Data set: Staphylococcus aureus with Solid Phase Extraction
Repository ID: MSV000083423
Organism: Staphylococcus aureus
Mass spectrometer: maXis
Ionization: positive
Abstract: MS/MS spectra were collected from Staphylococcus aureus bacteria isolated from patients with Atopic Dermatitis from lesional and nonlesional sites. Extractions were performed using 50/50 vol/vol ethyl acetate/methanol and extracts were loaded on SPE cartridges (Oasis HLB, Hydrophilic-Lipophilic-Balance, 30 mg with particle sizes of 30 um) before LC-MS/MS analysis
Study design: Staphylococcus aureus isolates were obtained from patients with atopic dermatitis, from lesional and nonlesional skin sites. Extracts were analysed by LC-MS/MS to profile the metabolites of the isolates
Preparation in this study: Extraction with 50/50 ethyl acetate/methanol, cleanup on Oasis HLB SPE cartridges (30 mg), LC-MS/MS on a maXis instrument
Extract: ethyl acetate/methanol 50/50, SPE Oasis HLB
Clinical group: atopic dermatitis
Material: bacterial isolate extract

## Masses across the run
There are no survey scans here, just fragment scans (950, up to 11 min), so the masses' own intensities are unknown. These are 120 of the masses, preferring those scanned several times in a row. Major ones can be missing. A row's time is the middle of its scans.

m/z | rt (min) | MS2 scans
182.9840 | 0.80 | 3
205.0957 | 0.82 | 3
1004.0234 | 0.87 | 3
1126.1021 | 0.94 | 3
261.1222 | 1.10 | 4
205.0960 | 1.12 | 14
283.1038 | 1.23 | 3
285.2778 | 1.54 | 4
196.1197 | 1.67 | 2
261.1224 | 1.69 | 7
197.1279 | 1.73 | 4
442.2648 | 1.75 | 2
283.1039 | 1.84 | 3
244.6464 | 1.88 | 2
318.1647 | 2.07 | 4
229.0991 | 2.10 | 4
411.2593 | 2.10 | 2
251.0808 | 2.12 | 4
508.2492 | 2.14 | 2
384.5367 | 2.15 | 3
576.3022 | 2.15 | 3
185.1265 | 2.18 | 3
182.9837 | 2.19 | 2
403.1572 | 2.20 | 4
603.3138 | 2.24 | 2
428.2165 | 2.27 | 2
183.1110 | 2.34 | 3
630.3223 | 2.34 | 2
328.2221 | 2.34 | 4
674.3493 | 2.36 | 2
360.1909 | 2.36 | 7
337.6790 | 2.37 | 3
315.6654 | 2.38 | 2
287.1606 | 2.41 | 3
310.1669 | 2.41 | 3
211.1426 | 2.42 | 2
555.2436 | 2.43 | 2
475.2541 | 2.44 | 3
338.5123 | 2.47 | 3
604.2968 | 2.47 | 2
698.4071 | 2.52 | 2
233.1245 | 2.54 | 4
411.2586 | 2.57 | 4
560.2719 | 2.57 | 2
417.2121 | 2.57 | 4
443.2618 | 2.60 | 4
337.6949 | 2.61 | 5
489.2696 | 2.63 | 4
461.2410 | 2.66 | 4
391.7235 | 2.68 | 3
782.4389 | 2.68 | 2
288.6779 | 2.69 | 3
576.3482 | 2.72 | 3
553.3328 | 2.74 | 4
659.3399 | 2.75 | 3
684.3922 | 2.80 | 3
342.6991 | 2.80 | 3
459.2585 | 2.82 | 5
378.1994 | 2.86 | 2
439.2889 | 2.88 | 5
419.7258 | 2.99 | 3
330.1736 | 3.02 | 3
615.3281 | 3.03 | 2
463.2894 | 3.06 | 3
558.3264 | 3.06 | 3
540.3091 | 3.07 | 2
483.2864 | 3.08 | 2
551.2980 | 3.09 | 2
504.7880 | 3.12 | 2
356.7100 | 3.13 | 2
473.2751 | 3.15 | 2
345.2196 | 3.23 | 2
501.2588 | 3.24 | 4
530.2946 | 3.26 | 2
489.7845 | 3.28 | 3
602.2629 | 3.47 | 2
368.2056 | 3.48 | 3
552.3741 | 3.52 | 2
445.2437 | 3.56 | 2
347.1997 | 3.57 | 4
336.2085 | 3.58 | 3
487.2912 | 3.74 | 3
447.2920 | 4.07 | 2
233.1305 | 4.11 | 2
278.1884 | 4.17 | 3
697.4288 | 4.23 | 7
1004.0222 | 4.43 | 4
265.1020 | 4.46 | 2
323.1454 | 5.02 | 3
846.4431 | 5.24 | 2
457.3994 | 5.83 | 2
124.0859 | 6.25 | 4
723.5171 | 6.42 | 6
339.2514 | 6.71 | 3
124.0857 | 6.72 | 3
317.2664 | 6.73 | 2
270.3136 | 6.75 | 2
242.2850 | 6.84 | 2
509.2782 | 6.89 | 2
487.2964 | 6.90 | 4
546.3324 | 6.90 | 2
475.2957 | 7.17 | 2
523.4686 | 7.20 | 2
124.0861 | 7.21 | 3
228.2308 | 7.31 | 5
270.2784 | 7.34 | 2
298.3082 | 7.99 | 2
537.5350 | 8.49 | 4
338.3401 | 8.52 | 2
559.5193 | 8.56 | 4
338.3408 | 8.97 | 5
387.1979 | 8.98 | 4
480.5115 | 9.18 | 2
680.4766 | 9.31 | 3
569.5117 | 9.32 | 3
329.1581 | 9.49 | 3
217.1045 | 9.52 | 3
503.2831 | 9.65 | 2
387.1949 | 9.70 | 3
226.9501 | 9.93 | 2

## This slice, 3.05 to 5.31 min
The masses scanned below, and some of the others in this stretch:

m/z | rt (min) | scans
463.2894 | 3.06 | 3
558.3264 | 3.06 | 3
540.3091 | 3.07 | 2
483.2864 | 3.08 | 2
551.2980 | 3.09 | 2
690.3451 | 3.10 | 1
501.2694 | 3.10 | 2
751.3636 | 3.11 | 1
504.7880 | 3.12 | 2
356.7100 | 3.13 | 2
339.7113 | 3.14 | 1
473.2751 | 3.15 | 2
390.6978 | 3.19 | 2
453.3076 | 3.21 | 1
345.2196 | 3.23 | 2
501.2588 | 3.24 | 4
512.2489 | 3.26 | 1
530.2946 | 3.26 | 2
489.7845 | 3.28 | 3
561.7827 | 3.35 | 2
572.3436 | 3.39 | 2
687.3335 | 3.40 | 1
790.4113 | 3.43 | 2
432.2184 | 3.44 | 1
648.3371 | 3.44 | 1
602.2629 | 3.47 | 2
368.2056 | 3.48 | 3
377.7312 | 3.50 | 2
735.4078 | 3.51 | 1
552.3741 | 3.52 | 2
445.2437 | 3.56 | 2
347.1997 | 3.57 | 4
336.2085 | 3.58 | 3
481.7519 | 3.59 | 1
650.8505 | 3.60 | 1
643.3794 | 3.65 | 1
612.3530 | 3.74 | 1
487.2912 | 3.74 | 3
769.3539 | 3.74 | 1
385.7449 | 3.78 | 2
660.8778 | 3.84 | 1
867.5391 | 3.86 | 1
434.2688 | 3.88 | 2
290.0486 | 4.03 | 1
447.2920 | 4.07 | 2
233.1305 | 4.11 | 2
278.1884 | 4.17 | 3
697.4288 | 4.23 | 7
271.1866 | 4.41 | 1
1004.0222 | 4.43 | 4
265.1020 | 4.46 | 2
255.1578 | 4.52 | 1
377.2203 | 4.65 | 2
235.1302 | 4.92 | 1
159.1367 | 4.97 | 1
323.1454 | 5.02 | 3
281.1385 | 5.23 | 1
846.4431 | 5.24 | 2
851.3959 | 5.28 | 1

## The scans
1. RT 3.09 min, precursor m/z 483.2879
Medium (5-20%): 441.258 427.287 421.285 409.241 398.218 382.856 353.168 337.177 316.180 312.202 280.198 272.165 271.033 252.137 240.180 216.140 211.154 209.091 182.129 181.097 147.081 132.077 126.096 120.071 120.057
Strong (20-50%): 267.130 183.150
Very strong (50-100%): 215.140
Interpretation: Ranked ion formulas (unconfirmed): C25H43N2O5S+, score 0.08.

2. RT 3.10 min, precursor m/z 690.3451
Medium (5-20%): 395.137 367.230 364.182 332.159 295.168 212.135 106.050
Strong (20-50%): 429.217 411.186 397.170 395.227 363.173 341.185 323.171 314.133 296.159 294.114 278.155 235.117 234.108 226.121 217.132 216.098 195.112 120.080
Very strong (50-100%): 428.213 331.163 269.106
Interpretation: Ranked ion formulas (unconfirmed): C36H52NO12+, score 0.18.

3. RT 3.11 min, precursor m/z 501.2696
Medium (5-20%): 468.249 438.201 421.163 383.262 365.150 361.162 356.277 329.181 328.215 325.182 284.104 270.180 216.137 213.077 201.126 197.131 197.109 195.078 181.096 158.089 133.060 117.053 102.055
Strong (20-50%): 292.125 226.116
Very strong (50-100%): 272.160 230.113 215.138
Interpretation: Tentative composition C27H33N8O2+. A better scan would help confirm this.
Candidates for C27H32N8O2 [M+H]+, with the chance of each:
CCc1nc(N)nc(N)c1-c1ccc(OCCCOc2ccc(-c3c(N)nc(N)nc3CC)cc2)cc1, p=0.20
none of these, p=0.80
Peak formulas, by exact mass:
102.055: C4H8NO2+
181.096: C9H13N2O2+
197.131: C15H17+
201.126: C14H17O+
213.077: C11H9N4O+
216.137: C14H18NO+
230.113: C10H12N7+
284.104: C20H14NO+
328.215: C18H26N5O+ loss of C9H7N3O
329.181: C15H21N8O+ loss of C12H12O
361.162: C21H21N4O2+ loss of C6H12N4
438.201: C25H24N7O+

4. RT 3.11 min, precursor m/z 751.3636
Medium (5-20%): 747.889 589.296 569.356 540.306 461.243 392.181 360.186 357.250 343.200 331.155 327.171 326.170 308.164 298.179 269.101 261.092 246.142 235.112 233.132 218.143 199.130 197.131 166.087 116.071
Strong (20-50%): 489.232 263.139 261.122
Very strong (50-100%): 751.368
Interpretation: C38H51N6O10+; most likely C38H50N6O10 as [M+H]+. No structure assigned. A better scan would help confirm this.
Candidates for C38H50N6O10 [M+H]+, with the chance of each:
CC(C)C(NC(=O)C1CCCN1C(=O)C(N)Cc1ccc(O)cc1)C(=O)NC(CCC(=O)O)C(=O)N1CCCC1C(=O)NC(Cc1ccccc1)C(=O)O, p=0.39
CC(C)C(NC(=O)C(N)Cc1ccc(O)cc1)C(=O)N1CCCC1C(=O)NC(CCC(=O)O)C(=O)N1CCCC1C(=O)NC(Cc1ccccc1)C(=O)O, p=0.08
none of these, p=0.53
Peak formulas, by exact mass:
116.071: C5H10NO2+
166.087: C9H12NO2+
197.131: C15H17+
233.132: C18H17+
246.142: C10H20N3O4+
261.122: C14H17N2O3+
263.139: C14H19N2O3+
298.179: C19H24NO2+
308.164: C20H22NO2+
326.170: C15H24N3O5+
751.368: precursor

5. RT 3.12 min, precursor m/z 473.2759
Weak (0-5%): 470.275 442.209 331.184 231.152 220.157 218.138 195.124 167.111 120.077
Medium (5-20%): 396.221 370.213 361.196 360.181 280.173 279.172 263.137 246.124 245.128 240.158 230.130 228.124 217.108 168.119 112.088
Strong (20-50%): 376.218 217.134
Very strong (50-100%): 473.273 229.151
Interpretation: C25H37N4O5+; most likely C25H36N4O5 as [M+H]+. No structure assigned. Likely class: Polypeptides. A better scan would help confirm this.
Candidates for C25H36N4O5 [M+H]+, with the chance of each:
CCC(C)C(NC(=O)C1CCCN1C(=O)C(Cc1ccccc1)NC(=O)C1CCCN1)C(=O)O (in silico), p=0.17
CC(C)CC(NC(=O)C1CCCN1C(=O)C(Cc1ccccc1)NC(=O)C1CCCN1)C(=O)O (in silico), p=0.03
none of these, p=0.80
Peak formulas, by exact mass:
120.077: C3H10N3O2+
217.134: C13H17N2O+
228.124: C11H18NO4+
240.158: C13H22NO3+
245.128: C14H17N2O2+
246.124: C13H16N3O2+
360.181: C20H26NO5+ loss of C5H11N3
361.196: C21H29O5+ loss of C4H8N4
370.213: C21H28N3O3+ loss of C4H9NO2
376.218: C20H30N3O4+ loss of C5H7NO
473.273: precursor

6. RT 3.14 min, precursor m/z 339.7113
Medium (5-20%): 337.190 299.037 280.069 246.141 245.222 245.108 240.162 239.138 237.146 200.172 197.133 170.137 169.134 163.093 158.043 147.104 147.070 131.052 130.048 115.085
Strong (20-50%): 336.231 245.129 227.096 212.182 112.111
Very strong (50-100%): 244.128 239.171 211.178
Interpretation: Low-mass fragments fit 115.085 C5H11N2O+, 112.111 C7H14N+.

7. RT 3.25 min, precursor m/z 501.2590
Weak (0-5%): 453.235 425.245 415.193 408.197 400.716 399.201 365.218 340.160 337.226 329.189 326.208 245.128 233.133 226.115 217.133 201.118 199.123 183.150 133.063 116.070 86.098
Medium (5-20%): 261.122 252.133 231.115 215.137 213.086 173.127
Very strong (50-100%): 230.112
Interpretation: No confident match or formula.

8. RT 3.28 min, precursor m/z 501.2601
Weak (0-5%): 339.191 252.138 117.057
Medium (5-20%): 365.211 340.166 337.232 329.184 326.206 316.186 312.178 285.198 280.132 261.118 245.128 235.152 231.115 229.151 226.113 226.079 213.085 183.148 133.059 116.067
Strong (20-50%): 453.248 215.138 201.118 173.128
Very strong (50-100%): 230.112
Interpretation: Tentative composition C21H37N6O8+. The call may need more than this one scan.
Peak formulas, by exact mass:
173.128: C8H17N2O2+
183.148: C10H19N2O+
215.138: C10H19N2O3+
226.113: C5H16N5O5+
230.112: C9H16N3O4+
245.128: C14H17N2O2+
252.138: C17H18NO+
261.118: C9H17N4O5+
280.132: C18H18NO2+
285.198: C18H25N2O+
326.206: C16H28N3O4+ loss of C5H9N3O4
340.166: C19H22N3O3+
453.248: C20H33N6O6+ loss of CH4O2

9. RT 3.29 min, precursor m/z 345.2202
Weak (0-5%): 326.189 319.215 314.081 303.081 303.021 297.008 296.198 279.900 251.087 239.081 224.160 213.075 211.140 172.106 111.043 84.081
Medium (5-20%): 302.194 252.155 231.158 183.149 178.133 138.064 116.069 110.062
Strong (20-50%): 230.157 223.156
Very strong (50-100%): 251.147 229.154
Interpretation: Low-mass fragments fit 116.069 C5H10NO2+. Ranked ion formulas (unconfirmed): C17H33N2O3S+, score 0.22.

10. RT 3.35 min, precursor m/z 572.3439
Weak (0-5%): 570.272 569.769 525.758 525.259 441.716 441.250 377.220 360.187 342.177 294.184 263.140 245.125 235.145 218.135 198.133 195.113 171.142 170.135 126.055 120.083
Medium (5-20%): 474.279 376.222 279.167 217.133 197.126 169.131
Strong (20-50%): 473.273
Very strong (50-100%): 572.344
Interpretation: Tentatively CC(C)CC(NC(=O)C(Cc1ccccc1)NC(=O)C1CCCN1C(=O)C1CCCN1C(=O)C(N)C(C)C)C(=O)O or a related isomer (C30H45N5O6, [M+H]+). Likely class: Polypeptides.
Peak formulas, by exact mass:
126.055: C6H8NO2+
195.113: C10H15N2O2+
198.133: C8H16N5O+
217.133: C13H17N2O+
294.184: C20H24NO+
473.273: C25H37N4O5+ loss of C5H9NO
572.344: precursor

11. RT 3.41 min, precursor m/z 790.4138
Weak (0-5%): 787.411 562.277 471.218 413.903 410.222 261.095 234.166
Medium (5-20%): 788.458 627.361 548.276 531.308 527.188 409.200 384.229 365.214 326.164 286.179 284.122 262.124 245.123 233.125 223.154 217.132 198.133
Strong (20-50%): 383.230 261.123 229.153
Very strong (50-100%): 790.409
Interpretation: Tentatively CCC(C)C(NC(=O)C1CCCN1C(=O)CNC(=O)C1CCCN1C(=O)C(Cc1ccccc1)NC(=O)C1CCCN1C(=O)C(N)Cc1ccc(O)cc1)C(=O)O or a related isomer (C41H55N7O9, [M+H]+).
Peak formulas, by exact mass:
198.133: C8H16N5O+
217.132: C13H17N2O+
229.153: C11H21N2O3+
234.166: C7H20N7O2+
245.123: C9H17N4O4+
261.123: C14H17N2O3+
790.409: precursor

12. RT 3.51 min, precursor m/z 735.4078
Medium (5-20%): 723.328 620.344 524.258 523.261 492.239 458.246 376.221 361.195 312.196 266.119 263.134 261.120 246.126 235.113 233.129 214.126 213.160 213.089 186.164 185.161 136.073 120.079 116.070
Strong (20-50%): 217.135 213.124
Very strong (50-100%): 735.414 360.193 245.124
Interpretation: Tentatively CC(C)CC(N)C(=O)NC(C(=O)NC(Cc1ccc(O)cc1)C(=O)N1CCCC1C(=O)NC(Cc1ccccc1)C(=O)N1CCCC1C(=O)O)C(C)C or a related isomer (C39H54N6O8, [M+H]+). Likely class: Polypeptides.
Candidates for C39H54N6O8 [M+H]+, with the chance of each:
CC(C)CC(N)C(=O)NC(C(=O)NC(Cc1ccc(O)cc1)C(=O)N1CCCC1C(=O)NC(Cc1ccccc1)C(=O)N1CCCC1C(=O)O)C(C)C, p=0.38
CCC(C)C(NC(=O)C(N)C(C)C)C(=O)NC(Cc1ccc(O)cc1)C(=O)N1CCCC1C(=O)NC(Cc1ccccc1)C(=O)N1CCCC1C(=O)O (in silico), p=0.03
none of these, p=0.59
Peak formulas, by exact mass:
116.070: C5H10NO2+
120.079: C8H10N+
213.160: C11H21N2O2+
245.124: C9H17N4O4+
263.134: C9H19N4O5+
266.119: C17H16NO2+
312.196: C20H26NO2+
523.261: C27H35N6O5+
620.344: C34H46N5O6+ loss of C5H9NO2
735.414: precursor

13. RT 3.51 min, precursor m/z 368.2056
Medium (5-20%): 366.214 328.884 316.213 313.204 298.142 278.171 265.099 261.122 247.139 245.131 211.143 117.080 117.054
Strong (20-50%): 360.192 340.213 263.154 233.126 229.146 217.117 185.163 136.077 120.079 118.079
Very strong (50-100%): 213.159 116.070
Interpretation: Neutral losses: CO to 340.213. Low-mass fragments fit 116.070 C5H10NO2+.

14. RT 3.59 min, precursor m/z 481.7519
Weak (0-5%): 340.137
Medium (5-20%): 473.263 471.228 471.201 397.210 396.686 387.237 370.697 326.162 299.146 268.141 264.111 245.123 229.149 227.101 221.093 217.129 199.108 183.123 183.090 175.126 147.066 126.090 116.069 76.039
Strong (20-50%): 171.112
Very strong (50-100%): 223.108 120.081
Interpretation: Low-mass fragments fit 120.081 C8H10N+, 116.069 C5H10NO2+, 76.039 C2H6NO2+. Commonly read as 120.081 (phenylalanine immonium), though other structures fit.

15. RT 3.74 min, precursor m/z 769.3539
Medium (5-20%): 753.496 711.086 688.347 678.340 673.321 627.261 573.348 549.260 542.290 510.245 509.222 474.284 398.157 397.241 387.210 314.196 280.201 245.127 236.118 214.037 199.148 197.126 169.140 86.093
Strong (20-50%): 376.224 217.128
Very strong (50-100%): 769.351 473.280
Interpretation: C39H50N6NaO9+; most likely C39H50N6O9 as [M+Na]+. No structure assigned. Another ion of the same compound would help confirm this.
Peak formulas, by exact mass:
169.140: C6H18N4Na+
199.148: C15H19+
236.118: C15H14N3+

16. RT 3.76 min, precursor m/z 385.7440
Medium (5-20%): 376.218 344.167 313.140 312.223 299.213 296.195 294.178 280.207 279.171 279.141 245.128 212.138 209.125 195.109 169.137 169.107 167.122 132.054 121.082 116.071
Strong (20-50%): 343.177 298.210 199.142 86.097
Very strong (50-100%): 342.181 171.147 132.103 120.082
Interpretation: Low-mass fragments fit 132.103 C6H14NO2+, 116.071 C5H10NO2+, 86.097 C5H12N+. Commonly read as 86.097 (leucine or isoleucine immonium), though other structures fit.

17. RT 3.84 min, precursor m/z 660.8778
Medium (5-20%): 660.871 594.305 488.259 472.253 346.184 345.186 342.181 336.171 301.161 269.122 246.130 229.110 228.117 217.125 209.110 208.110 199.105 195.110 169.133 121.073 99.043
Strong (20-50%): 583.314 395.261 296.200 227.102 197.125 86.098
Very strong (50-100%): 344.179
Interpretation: Low-mass fragments fit 86.098 C5H12N+. Commonly read as 86.098 (leucine or isoleucine immonium), though other structures fit.

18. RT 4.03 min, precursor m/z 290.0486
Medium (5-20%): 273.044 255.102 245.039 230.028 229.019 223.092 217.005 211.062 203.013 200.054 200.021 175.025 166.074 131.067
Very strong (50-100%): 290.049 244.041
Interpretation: C14H12NO4S+; most likely C14H11NO4S as [M+H]+. No structure assigned. A better scan would help confirm this.
Peak formulas, by exact mass:
200.054: C12H10NS+ loss of C2H2O4
230.028: C12H8NO2S+ loss of C2H4O2
244.041: C13H10NO2S+ loss of CH2O2
290.049: precursor

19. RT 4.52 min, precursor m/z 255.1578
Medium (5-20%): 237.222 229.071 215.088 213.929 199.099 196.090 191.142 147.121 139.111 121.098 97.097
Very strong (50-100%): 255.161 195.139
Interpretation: Neutral losses: C2H4O2 to 195.139, CH2O2 + H2O to 191.142. Ranked ion formulas (unconfirmed): C14H23O4+, score 0.16.

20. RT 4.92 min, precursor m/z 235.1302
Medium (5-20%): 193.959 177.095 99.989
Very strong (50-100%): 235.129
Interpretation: Ion formula C12H20NaO3+; adduct and structure open. Another ion of the same compound would help confirm this.

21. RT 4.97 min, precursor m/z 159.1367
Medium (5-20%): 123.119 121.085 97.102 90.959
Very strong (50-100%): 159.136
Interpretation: Tentative composition C9H19O2+. A better scan would help confirm this.

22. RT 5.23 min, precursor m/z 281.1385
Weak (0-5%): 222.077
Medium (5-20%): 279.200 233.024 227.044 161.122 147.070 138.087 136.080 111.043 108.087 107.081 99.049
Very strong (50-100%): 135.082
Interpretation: Ion formula C15H21O5+; adduct and structure open. A better scan would help confirm this. Much of the strong signal is not assigned to this ion.

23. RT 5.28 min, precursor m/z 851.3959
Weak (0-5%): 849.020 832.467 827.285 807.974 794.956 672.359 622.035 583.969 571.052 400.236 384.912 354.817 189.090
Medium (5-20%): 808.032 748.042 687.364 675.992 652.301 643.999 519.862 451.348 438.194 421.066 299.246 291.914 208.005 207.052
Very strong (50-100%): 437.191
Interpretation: Tentative composition C48H60NaO12+. A better scan would help confirm this.
Peak formulas, by exact mass:
451.348: C29H48NaO2+

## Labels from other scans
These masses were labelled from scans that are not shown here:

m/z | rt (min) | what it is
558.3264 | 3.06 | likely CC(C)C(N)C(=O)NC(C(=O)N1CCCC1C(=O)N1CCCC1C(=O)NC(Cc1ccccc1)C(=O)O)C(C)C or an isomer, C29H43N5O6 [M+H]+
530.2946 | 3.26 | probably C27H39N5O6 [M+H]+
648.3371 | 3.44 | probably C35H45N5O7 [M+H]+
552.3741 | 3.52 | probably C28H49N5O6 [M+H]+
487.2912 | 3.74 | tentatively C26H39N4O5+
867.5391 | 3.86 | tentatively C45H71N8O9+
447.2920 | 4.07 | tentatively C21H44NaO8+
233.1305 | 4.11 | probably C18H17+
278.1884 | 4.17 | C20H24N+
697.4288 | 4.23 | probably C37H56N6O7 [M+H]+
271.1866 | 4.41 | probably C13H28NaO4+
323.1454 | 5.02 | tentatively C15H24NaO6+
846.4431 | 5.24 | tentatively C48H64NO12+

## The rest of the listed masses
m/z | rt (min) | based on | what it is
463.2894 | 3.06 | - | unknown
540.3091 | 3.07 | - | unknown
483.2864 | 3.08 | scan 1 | unknown
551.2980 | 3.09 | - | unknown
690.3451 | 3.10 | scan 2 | unknown
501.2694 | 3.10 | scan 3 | tentatively C27H33N8O2+
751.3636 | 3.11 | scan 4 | probably C38H50N6O10 [M+H]+
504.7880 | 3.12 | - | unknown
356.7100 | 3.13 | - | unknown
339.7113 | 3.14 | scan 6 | unknown
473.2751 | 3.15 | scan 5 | probably C25H36N4O5 [M+H]+
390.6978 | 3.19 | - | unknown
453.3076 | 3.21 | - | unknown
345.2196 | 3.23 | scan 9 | unknown
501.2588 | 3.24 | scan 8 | tentatively C21H37N6O8+
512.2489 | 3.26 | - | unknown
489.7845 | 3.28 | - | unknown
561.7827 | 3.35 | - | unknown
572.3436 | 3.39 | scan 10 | tentatively CC(C)CC(NC(=O)C(Cc1ccccc1)NC(=O)C1CCCN1C(=O)C1CCCN1C(=O)C(N)C(C)C)C(=O)O or an isomer, C30H45N5O6 [M+H]+
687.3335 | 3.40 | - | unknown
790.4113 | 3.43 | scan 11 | tentatively CCC(C)C(NC(=O)C1CCCN1C(=O)CNC(=O)C1CCCN1C(=O)C(Cc1ccccc1)NC(=O)C1CCCN1C(=O)C(N)Cc1ccc(O)cc1)C(=O)O or an isomer, C41H55N7O9 [M+H]+
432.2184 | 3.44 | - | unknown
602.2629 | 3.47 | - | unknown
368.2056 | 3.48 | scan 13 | unknown
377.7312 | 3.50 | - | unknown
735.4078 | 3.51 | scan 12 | tentatively CC(C)CC(N)C(=O)NC(C(=O)NC(Cc1ccc(O)cc1)C(=O)N1CCCC1C(=O)NC(Cc1ccccc1)C(=O)N1CCCC1C(=O)O)C(C)C or an isomer, C39H54N6O8 [M+H]+
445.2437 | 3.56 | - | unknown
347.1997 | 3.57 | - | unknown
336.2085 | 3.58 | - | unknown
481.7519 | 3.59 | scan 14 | unknown
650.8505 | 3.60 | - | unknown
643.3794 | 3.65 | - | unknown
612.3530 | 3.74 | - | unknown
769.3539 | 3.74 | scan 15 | probably C39H50N6O9 [M+Na]+
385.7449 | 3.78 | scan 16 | unknown
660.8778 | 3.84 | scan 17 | unknown
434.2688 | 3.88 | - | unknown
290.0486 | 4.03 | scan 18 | probably C14H11NO4S [M+H]+
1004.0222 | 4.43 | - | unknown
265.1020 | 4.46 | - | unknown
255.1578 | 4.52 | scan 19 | unknown
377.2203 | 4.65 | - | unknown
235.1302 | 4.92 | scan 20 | probably C12H20NaO3+
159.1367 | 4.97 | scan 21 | tentatively C9H19O2+
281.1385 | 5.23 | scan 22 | probably C15H21O5+ (the spectrum may be mixed)
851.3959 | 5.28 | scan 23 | tentatively C48H60NaO12+